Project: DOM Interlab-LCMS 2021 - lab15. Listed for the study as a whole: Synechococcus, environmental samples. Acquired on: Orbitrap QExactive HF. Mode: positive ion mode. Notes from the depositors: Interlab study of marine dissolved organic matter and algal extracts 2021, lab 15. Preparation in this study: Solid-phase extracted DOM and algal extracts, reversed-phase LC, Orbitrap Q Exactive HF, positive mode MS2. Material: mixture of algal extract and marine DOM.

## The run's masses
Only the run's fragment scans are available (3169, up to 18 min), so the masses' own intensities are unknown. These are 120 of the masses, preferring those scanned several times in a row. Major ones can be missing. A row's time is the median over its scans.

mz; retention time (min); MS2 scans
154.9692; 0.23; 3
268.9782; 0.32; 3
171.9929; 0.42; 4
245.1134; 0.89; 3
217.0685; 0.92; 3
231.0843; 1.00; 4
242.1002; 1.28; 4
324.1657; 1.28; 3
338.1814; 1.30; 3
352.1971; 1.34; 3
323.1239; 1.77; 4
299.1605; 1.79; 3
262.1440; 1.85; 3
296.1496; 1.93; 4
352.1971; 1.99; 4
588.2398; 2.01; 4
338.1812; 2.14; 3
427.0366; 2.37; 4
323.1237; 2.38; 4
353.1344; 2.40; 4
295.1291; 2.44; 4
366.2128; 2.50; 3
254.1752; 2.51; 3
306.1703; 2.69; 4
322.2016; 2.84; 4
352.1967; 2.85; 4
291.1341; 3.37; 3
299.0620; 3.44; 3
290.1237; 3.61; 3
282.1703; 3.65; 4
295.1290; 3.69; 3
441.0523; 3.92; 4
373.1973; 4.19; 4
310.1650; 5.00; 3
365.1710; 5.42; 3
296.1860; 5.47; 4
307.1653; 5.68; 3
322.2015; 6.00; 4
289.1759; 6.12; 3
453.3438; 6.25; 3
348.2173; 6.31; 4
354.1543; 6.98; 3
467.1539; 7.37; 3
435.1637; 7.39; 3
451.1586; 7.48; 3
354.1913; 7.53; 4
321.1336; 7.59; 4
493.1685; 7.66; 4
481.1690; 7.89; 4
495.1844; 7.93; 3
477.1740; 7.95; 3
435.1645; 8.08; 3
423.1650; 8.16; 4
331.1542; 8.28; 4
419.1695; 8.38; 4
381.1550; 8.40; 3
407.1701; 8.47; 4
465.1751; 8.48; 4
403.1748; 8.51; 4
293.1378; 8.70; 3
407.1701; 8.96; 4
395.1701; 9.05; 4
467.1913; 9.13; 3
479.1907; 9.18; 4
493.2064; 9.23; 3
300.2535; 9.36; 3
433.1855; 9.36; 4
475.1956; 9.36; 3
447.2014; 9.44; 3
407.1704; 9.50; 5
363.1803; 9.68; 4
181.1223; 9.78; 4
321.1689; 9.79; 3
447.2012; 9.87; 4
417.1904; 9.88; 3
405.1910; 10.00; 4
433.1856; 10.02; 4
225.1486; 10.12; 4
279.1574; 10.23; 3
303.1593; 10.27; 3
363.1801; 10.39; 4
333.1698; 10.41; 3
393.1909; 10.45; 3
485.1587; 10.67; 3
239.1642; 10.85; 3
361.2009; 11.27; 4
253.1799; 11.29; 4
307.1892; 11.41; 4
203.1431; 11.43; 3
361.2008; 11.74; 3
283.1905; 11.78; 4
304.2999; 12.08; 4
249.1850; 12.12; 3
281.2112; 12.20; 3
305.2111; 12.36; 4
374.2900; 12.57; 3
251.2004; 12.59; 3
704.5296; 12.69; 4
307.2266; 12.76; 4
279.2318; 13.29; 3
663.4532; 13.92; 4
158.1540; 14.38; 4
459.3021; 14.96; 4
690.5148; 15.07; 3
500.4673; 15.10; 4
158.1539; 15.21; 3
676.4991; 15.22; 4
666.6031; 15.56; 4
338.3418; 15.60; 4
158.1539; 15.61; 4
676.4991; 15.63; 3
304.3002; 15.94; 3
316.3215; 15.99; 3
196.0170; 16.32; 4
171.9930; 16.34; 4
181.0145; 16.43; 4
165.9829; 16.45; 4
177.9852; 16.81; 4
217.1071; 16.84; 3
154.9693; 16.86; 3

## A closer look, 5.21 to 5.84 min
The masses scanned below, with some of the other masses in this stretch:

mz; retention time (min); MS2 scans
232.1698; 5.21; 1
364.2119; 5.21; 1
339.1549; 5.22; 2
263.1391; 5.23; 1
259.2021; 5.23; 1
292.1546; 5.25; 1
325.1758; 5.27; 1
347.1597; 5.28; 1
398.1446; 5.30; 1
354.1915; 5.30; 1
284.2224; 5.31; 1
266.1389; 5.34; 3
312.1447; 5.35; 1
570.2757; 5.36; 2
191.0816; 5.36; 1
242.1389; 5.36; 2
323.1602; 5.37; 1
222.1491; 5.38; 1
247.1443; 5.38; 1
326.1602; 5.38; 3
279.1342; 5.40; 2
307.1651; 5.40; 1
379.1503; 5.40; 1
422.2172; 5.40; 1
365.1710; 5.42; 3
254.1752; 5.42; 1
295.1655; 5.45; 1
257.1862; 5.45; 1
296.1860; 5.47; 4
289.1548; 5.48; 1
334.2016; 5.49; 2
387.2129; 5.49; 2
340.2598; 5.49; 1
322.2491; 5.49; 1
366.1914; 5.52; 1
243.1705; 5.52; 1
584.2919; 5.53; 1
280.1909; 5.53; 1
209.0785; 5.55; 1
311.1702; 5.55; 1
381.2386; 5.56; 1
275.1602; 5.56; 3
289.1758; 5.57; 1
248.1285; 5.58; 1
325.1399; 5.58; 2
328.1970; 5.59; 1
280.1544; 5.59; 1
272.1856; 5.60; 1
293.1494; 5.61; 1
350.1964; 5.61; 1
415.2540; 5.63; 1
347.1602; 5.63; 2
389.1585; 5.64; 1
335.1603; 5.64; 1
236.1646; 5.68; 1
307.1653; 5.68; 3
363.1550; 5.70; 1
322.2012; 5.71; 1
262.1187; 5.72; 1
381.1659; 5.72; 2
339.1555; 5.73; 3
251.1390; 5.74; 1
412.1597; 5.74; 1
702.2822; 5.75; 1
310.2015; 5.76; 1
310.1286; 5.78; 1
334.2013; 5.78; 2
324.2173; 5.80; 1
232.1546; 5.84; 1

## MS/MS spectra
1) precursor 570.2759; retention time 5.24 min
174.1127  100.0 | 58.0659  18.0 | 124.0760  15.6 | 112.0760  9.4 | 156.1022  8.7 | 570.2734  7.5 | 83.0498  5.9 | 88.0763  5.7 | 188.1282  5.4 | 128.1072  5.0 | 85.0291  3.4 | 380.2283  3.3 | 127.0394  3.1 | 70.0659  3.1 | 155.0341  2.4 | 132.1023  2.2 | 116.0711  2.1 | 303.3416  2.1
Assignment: Tentative composition C24H44NO14+. (p = 0.67).
Assigned peaks: 58.0659 C3H8N+; 83.0498 C5H7O+; 88.0763 C4H10NO+; 112.0760 C6H10NO+; 124.0760 C7H10NO+; 128.1072 C7H14NO+; 156.1022 C8H14NO2+; 174.1127 C8H16NO3+; 188.1282 C9H18NO3+; 570.2734 C24H44NO14+ (precursor)

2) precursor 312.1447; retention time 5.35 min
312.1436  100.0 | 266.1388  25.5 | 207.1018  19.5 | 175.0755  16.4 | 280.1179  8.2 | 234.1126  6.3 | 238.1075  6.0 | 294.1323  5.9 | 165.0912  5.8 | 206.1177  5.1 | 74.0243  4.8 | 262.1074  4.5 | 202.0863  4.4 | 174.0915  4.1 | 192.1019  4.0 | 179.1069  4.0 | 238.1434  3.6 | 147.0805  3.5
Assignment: Likely formula C15H21NO6 ([M+H]+, ion C15H22NO6+). (p = 0.89).
Assigned peaks: 74.0243 C2H4NO2+; 147.0805 C10H11O+; 165.0912 C10H13O2+; 174.0915 C11H12NO+; 175.0755 C11H11O2+; 179.1069 C11H15O2+; 192.1019 C11H14NO2+; 202.0863 C12H12NO2+; 206.1177 C12H16NO2+; 207.1018 C12H15O3+; 234.1126 C13H16NO3+; 238.1075 C12H16NO4+; 238.1434 C13H20NO3+; 262.1074 C14H16NO4+; 266.1388 C14H20NO4+; 280.1179 C14H18NO5+; 312.1436 C15H22NO6+ (precursor)
Chance of each structure for C15H21NO6 [M+H]+: Domoic acid, CC(=CC=CC(C)C(=O)O)C1CNC(C(=O)O)C1CC(=O)O (0.21); none of these (0.79)

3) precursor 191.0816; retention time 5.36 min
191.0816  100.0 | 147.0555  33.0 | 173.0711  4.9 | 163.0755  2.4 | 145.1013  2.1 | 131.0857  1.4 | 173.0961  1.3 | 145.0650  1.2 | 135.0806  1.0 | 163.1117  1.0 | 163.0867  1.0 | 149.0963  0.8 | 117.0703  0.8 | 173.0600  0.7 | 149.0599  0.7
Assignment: Ion formula C10H11N2O2+; adduct and structure open. (p = 1.00).
Assigned peaks: 147.0555 C8H7N2O+; 173.0711 C10H9N2O+; 191.0816 C10H11N2O2+ (precursor)

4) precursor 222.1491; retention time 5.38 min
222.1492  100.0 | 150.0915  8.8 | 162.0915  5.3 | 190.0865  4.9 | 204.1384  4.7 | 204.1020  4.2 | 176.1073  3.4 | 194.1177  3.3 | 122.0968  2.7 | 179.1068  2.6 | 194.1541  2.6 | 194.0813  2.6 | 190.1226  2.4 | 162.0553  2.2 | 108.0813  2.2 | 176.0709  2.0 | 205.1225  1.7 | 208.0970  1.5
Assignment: Ion formula C13H20NO2+; adduct and structure open. (p = 0.99).
Assigned peaks: 108.0813 C7H10N+; 122.0968 C8H12N+; 150.0915 C9H12NO+; 162.0915 C10H12NO+; 176.1073 C11H14NO+; 179.1068 C11H15O2+; 190.1226 C12H16NO+; 194.1177 C11H16NO2+; 194.1541 C12H20NO+; 204.1384 C13H18NO+; 205.1225 C13H17O2+; 222.1492 C13H20NO2+ (precursor)

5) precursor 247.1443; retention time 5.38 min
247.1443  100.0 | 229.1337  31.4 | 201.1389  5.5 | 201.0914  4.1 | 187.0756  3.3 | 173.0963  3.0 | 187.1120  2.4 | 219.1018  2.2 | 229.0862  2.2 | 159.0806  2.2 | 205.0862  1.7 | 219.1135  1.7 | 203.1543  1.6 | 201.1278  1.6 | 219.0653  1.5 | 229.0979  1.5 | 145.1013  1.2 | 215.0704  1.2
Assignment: Ion formula C14H19N2O2+; adduct and structure open. (p = 0.99).
Assigned peaks: 159.0806 C11H11O+; 173.0963 C12H13O+; 187.0756 C12H11O2+; 187.1120 C13H15O+; 201.0914 C13H13O2+; 201.1389 C13H17N2+; 203.1543 C13H19N2+; 219.1135 C12H15N2O2+; 229.1337 C14H17N2O+; 247.1443 C14H19N2O2+ (precursor)

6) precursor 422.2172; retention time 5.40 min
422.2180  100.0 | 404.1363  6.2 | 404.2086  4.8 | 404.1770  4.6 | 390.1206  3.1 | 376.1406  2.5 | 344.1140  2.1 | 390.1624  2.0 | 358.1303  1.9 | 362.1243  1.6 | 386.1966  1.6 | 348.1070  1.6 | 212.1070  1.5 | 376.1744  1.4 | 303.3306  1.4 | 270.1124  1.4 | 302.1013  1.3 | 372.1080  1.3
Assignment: Tentative composition C22H32NO7+.

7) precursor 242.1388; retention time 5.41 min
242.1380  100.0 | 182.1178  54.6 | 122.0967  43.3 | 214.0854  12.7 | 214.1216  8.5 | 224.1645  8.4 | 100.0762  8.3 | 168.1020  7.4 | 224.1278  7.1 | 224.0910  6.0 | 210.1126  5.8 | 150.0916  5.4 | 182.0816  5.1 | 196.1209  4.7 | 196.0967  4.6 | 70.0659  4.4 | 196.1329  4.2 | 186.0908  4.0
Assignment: Likely formula C12H19NO4 ([M+H]+, ion C12H20NO4+). (p = 0.93).
Assigned peaks: 70.0659 C4H8N+; 100.0762 C5H10NO+; 122.0967 C8H12N+; 150.0916 C9H12NO+; 168.1020 C9H14NO2+; 182.0816 C9H12NO3+; 182.1178 C10H16NO2+; 196.0967 C10H14NO3+; 196.1329 C11H18NO2+; 210.1126 C11H16NO3+; 224.1278 C12H18NO3+; 242.1380 C12H20NO4+ (precursor)

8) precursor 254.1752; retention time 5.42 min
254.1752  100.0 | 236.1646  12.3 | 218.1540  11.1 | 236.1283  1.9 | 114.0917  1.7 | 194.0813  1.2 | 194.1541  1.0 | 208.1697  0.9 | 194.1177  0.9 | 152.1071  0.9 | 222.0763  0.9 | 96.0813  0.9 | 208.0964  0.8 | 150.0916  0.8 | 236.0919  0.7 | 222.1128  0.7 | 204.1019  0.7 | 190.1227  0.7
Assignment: Likely formula C14H23NO3 ([M+H]+, ion C14H24NO3+). (p = 0.84).
Assigned peaks: 96.0813 C6H10N+; 114.0917 C6H12NO+; 150.0916 C9H12NO+; 152.1071 C9H14NO+; 190.1227 C12H16NO+; 194.1177 C11H16NO2+; 194.1541 C12H20NO+; 208.1697 C13H22NO+; 218.1540 C14H20NO+; 236.1646 C14H22NO2+; 254.1752 C14H24NO3+ (precursor)

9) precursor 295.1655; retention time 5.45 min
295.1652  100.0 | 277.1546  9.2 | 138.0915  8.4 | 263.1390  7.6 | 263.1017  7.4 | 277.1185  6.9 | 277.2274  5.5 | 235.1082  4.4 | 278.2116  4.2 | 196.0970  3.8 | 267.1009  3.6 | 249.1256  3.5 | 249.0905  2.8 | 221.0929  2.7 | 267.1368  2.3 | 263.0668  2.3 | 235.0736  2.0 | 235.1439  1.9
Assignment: Losses from the precursor: H2O to 277.1546, CH4O to 263.1390, C2H4O2 to 235.1439. Tentative formulas, best first: C15H23N2O4+ 0.83. If right, neutral C15H22N2O4, [M+H]+. Assuming C15H23N2O4+: assigned ions: 277.1546 C15H21N2O3+, 263.1390 C14H19N2O3+, 235.1439 C13H19N2O2+, 235.1082 C12H15N2O3+, 221.0929 C11H13N2O3+, 196.0970 C10H14NO3+, 138.0915 C8H12NO+.

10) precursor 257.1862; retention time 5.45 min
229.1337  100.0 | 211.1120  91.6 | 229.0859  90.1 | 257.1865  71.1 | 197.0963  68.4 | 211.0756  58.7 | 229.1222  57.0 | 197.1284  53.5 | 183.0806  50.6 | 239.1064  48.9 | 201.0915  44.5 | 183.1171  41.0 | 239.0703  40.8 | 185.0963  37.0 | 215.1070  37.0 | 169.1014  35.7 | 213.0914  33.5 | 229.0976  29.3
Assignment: No annotation.

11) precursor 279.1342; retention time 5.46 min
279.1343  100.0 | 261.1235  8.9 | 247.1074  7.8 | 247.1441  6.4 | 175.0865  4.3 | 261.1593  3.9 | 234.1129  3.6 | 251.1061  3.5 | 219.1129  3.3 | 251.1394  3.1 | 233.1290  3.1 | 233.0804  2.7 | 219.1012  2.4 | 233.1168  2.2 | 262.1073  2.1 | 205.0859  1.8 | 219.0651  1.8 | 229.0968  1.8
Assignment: Tentative composition C14H19N2O4+. (p = 0.90).
Assigned peaks: 175.0865 C10H11N2O+; 205.0859 C12H13O3+; 219.0651 C12H11O4+; 219.1012 C13H15O3+; 219.1129 C12H15N2O2+; 229.0968 C13H13N2O2+; 233.1290 C13H17N2O2+; 234.1129 C13H16NO3+; 247.1074 C13H15N2O3+; 251.1394 C13H19N2O3+; 261.1235 C14H17N2O3+; 262.1073 C14H16NO4+; 279.1343 C14H19N2O4+ (precursor)

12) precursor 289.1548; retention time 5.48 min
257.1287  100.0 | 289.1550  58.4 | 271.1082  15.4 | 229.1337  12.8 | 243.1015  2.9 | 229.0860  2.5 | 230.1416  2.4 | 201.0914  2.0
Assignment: Ion formula C16H21N2O3+; adduct and structure open. (p = 1.00).
Assigned peaks: 229.1337 C14H17N2O+; 257.1287 C15H17N2O2+; 289.1550 C16H21N2O3+ (precursor)

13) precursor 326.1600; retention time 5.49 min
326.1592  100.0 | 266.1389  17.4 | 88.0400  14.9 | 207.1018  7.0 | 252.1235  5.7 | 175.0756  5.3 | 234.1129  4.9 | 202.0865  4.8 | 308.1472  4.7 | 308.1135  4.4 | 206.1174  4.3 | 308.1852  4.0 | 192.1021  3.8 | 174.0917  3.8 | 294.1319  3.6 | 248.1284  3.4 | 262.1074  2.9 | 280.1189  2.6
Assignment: Likely formula C16H23NO6 ([M+H]+, ion C16H24NO6+). (p = 0.86).
Assigned peaks: 88.0400 C3H6NO2+; 174.0917 C11H12NO+; 175.0756 C11H11O2+; 192.1021 C11H14NO2+; 206.1174 C12H16NO2+; 207.1018 C12H15O3+; 234.1129 C13H16NO3+; 248.1284 C14H18NO3+; 252.1235 C13H18NO4+; 262.1074 C14H16NO4+; 266.1389 C14H20NO4+; 280.1189 C14H18NO5+; 326.1592 C16H24NO6+ (precursor)

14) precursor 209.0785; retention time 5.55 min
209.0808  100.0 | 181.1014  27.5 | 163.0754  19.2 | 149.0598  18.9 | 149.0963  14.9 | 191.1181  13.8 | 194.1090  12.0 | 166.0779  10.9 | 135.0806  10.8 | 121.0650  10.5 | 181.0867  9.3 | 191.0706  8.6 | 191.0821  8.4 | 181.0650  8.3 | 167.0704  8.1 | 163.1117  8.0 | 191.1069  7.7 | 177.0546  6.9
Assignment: No confident match or formula.

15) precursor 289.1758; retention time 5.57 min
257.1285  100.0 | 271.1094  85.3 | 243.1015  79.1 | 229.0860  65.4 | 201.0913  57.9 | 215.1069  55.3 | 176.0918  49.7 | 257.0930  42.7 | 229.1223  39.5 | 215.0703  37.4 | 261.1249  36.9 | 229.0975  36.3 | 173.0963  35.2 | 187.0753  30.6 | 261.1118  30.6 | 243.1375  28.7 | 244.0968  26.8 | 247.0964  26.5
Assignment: Tentative composition C13H25N2O5+. The call may need more than this one scan.

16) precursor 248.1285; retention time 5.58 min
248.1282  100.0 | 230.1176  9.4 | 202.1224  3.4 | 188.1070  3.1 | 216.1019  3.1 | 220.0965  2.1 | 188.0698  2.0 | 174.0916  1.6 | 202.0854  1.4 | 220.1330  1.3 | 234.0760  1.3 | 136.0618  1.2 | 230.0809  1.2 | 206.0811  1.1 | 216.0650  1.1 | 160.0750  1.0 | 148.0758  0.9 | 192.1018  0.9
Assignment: Ion formula C14H18NO3+; adduct and structure open. (p = 0.99).
Assigned peaks: 148.0758 C9H10NO+; 174.0916 C11H12NO+; 188.1070 C12H14NO+; 192.1018 C11H14NO2+; 202.1224 C13H16NO+; 206.0811 C11H12NO3+; 216.1019 C13H14NO2+; 220.0965 C12H14NO3+; 220.1330 C13H18NO2+; 230.1176 C14H16NO2+; 248.1282 C14H18NO3+ (precursor)

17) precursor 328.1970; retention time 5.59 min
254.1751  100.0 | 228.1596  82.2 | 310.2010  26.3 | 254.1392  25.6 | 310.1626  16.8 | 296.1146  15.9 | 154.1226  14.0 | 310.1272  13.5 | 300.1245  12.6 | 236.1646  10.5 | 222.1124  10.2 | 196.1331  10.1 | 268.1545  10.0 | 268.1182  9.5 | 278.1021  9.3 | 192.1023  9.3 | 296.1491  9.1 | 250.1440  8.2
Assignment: Unknown.

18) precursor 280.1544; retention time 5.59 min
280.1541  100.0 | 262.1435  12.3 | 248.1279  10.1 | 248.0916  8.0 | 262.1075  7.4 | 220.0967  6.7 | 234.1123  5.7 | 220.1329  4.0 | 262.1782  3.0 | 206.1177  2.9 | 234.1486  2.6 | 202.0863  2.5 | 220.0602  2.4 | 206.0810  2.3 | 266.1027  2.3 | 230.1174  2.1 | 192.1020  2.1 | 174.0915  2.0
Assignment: Ion formula C15H22NO4+; adduct and structure open. (p = 1.00).
Assigned peaks: 174.0915 C11H12NO+; 192.1020 C11H14NO2+; 202.0863 C12H12NO2+; 206.0810 C11H12NO3+; 206.1177 C12H16NO2+; 220.0967 C12H14NO3+; 220.1329 C13H18NO2+; 230.1174 C14H16NO2+; 234.1123 C13H16NO3+; 234.1486 C14H20NO2+; 248.1279 C14H18NO3+; 262.1435 C15H20NO3+; 280.1541 C15H22NO4+ (precursor)

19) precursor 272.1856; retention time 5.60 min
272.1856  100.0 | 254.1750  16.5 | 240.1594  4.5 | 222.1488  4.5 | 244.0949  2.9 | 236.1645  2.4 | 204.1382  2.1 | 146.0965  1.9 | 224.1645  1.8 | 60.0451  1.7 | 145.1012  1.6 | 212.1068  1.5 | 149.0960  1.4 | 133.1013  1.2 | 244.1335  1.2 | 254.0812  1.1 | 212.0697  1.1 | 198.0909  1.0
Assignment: Ion formula C14H26NO4+; adduct and structure open. (p = 0.99).
Assigned peaks: 60.0451 C2H6NO+; 133.1013 C10H13+; 145.1012 C11H13+; 146.0965 C10H12N+; 149.0960 C10H13O+; 204.1382 C13H18NO+; 222.1488 C13H20NO2+; 224.1645 C13H22NO2+; 236.1645 C14H22NO2+; 240.1594 C13H22NO3+; 254.1750 C14H24NO3+; 272.1856 C14H26NO4+ (precursor)

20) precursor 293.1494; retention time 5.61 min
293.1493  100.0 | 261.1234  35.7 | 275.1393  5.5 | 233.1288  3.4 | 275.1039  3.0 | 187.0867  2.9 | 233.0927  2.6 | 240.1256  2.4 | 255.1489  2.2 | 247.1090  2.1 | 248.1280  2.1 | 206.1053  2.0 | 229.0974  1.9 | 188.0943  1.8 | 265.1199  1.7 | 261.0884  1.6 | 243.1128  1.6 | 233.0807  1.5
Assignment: Ion formula C15H21N2O4+; adduct and structure open. (p = 0.97).
Assigned peaks: 187.0867 C11H11N2O+; 229.0974 C13H13N2O2+; 233.0807 C13H13O4+; 233.0927 C12H13N2O3+; 233.1288 C13H17N2O2+; 243.1128 C14H15N2O2+; 247.1090 C13H15N2O3+; 248.1280 C14H18NO3+; 261.1234 C14H17N2O3+; 265.1199 C13H17N2O4+; 275.1393 C15H19N2O3+; 293.1493 C15H21N2O4+ (precursor)

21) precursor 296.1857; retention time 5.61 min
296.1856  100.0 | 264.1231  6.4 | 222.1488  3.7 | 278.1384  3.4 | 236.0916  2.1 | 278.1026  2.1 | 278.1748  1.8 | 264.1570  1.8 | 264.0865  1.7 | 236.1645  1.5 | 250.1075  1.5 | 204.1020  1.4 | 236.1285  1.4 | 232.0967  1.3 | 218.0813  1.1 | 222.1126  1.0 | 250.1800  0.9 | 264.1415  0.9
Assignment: Losses from the precursor: H2O to 278.1748, CH2O2 to 250.1800, C2H4O2 to 236.1645.

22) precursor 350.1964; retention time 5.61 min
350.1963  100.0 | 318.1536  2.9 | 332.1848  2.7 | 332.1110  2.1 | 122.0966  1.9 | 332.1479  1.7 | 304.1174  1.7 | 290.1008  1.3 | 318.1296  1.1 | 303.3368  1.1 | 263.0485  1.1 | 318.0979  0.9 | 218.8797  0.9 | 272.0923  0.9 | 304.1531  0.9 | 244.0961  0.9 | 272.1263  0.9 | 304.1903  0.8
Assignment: Tentative composition C19H28NO5+. This scan alone may not settle the call.

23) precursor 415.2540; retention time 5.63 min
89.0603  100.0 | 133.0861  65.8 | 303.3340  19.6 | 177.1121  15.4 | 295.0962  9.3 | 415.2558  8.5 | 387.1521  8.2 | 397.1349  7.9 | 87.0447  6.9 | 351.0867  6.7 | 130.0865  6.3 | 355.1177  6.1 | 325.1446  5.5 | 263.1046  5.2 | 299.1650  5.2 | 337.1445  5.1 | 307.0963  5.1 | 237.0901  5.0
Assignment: Tentatively Nonaethylene glycol, OCCOCCOCCOCCOCCOCCOCCOCCOCCO (C18H38O10, [M+H]+). (p = 0.57). Class: Organooxygen compounds.
Assigned peaks: 87.0447 C4H7O2+; 89.0603 C4H9O2+; 133.0861 C6H13O3+; 177.1121 C8H17O4+; 415.2558 C18H39O10+ (precursor)
Chance of each structure for C18H38O10 [M+H]+: Nonaethylene glycol, OCCOCCOCCOCCOCCOCCOCCOCCOCCO (0.57); none of these (0.43)

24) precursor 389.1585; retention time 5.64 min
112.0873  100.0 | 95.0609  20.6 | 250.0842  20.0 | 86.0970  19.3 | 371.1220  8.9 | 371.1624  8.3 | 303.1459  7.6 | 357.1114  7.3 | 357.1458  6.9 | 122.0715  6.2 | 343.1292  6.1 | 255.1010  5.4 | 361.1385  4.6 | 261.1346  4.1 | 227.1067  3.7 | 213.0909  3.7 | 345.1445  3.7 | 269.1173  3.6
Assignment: Fragments with one fitting formula: 122.0715 C6H8N3+, 112.0873 C5H10N3+, 95.0609 C5H7N2+, 86.0970 C5H12N+. Often a marker: 86.0970 (leucine or isoleucine immonium); isomers are possible.

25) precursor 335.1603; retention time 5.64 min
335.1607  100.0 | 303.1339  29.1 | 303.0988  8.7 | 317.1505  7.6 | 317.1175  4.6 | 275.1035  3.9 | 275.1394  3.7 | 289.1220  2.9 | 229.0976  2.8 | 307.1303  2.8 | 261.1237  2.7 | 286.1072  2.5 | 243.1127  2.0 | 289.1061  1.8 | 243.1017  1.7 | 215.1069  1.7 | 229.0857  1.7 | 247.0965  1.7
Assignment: Ion formula C17H23N2O5+; adduct and structure open. (p = 0.97).
Assigned peaks: 215.1069 C14H15O2+; 229.0857 C14H13O3+; 229.0976 C13H13N2O2+; 243.1017 C15H15O3+; 243.1127 C14H15N2O2+; 247.0965 C14H15O4+; 261.1237 C14H17N2O3+; 275.1035 C14H15N2O4+; 275.1394 C15H19N2O3+; 286.1072 C16H16NO4+; 303.1339 C16H19N2O4+; 307.1303 C15H19N2O5+; 317.1505 C17H21N2O4+; 335.1607 C17H23N2O5+ (precursor)

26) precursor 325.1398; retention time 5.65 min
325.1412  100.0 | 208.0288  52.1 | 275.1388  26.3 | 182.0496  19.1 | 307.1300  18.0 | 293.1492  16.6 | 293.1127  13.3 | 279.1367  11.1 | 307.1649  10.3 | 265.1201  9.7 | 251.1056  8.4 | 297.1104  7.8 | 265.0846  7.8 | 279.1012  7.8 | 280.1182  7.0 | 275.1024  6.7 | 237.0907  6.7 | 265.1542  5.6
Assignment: Likely metal adduct ion. (p = 0.56)

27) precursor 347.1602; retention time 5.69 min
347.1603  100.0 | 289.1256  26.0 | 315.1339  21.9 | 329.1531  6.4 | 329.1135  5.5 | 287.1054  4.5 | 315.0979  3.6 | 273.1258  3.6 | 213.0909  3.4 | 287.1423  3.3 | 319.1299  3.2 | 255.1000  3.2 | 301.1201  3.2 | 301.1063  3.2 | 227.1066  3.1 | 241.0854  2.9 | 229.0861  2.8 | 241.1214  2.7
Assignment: Ion formula C18H23N2O5+; adduct and structure open. This scan alone may not settle the call.

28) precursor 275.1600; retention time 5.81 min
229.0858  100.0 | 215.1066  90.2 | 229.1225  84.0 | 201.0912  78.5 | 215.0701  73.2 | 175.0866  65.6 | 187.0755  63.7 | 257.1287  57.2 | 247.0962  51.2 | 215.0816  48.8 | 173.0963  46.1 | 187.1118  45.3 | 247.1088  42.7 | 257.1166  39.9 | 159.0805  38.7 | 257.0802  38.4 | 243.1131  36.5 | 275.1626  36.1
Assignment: Tentative composition C12H23N2O5+.

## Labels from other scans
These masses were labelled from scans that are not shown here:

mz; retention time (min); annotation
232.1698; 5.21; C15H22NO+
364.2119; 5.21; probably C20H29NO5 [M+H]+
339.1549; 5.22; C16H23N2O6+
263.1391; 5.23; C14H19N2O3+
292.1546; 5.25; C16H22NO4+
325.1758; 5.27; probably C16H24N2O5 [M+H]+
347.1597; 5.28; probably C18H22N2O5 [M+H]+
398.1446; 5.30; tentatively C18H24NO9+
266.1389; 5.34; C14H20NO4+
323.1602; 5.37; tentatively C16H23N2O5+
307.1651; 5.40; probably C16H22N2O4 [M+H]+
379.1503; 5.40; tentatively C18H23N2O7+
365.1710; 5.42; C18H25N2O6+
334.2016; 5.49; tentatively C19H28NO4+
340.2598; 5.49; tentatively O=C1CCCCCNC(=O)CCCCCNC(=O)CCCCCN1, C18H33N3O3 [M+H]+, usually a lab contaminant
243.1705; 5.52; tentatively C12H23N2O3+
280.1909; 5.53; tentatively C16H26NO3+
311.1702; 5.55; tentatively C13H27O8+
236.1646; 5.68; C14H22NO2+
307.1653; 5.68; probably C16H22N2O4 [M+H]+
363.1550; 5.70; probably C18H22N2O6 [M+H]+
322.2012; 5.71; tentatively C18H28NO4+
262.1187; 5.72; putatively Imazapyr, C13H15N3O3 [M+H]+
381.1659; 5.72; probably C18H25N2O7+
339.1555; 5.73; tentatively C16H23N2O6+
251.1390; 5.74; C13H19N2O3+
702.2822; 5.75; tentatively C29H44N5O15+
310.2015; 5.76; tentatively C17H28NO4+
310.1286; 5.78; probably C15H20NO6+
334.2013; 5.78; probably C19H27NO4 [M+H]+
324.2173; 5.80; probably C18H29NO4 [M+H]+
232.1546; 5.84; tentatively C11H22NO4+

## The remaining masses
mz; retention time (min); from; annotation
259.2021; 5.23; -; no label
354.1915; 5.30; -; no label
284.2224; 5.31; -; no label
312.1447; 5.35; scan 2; probably C15H21NO6 [M+H]+
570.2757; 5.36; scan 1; tentatively C24H44NO14+
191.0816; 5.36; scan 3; C10H11N2O2+
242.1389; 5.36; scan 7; probably C12H19NO4 [M+H]+
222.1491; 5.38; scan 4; C13H20NO2+
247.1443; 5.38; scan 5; C14H19N2O2+
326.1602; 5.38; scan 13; probably C16H23NO6 [M+H]+
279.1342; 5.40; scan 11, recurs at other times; tentatively C14H19N2O4+ (perhaps background, or a peak's tail)
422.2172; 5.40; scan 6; tentatively C22H32NO7+
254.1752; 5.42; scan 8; probably C14H23NO3 [M+H]+
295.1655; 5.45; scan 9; no label
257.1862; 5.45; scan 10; no label
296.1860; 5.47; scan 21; no label
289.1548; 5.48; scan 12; C16H21N2O3+
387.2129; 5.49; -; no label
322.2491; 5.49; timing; probably [M+H-H2O]+ of the molecule that gives 340.2598 (tentatively O=C1CCCCCNC(=O)CCCCCNC(=O)CCCCCN1), usually a lab contaminant
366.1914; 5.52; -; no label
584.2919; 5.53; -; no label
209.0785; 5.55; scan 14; no label
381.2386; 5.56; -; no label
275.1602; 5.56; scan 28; tentatively C12H23N2O5+
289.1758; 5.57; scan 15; tentatively C13H25N2O5+
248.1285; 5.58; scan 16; C14H18NO3+
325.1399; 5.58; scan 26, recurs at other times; probably a metal adduct ion (perhaps background, or a peak's tail)
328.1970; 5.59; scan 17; no label
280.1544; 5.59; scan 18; C15H22NO4+
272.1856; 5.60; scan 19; C14H26NO4+
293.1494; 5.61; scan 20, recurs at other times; C15H21N2O4+ (perhaps background, or a peak's tail)
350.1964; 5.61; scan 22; tentatively C19H28NO5+
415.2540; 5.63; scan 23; tentatively Nonaethylene glycol, C18H38O10 [M+H]+, usually a lab contaminant
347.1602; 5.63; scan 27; probably C18H23N2O5+
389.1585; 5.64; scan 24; no label
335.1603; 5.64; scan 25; C17H23N2O5+
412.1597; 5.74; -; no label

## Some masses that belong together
- At 5.49 min, 2 masses probably come from one molecule, tentatively O=C1CCCCCNC(=O)CCCCCNC(=O)CCCCCN1 (C18H33N3O3), usually a lab contaminant: 340.2598 [M+H]+ and 322.2491 [M+H-H2O]+.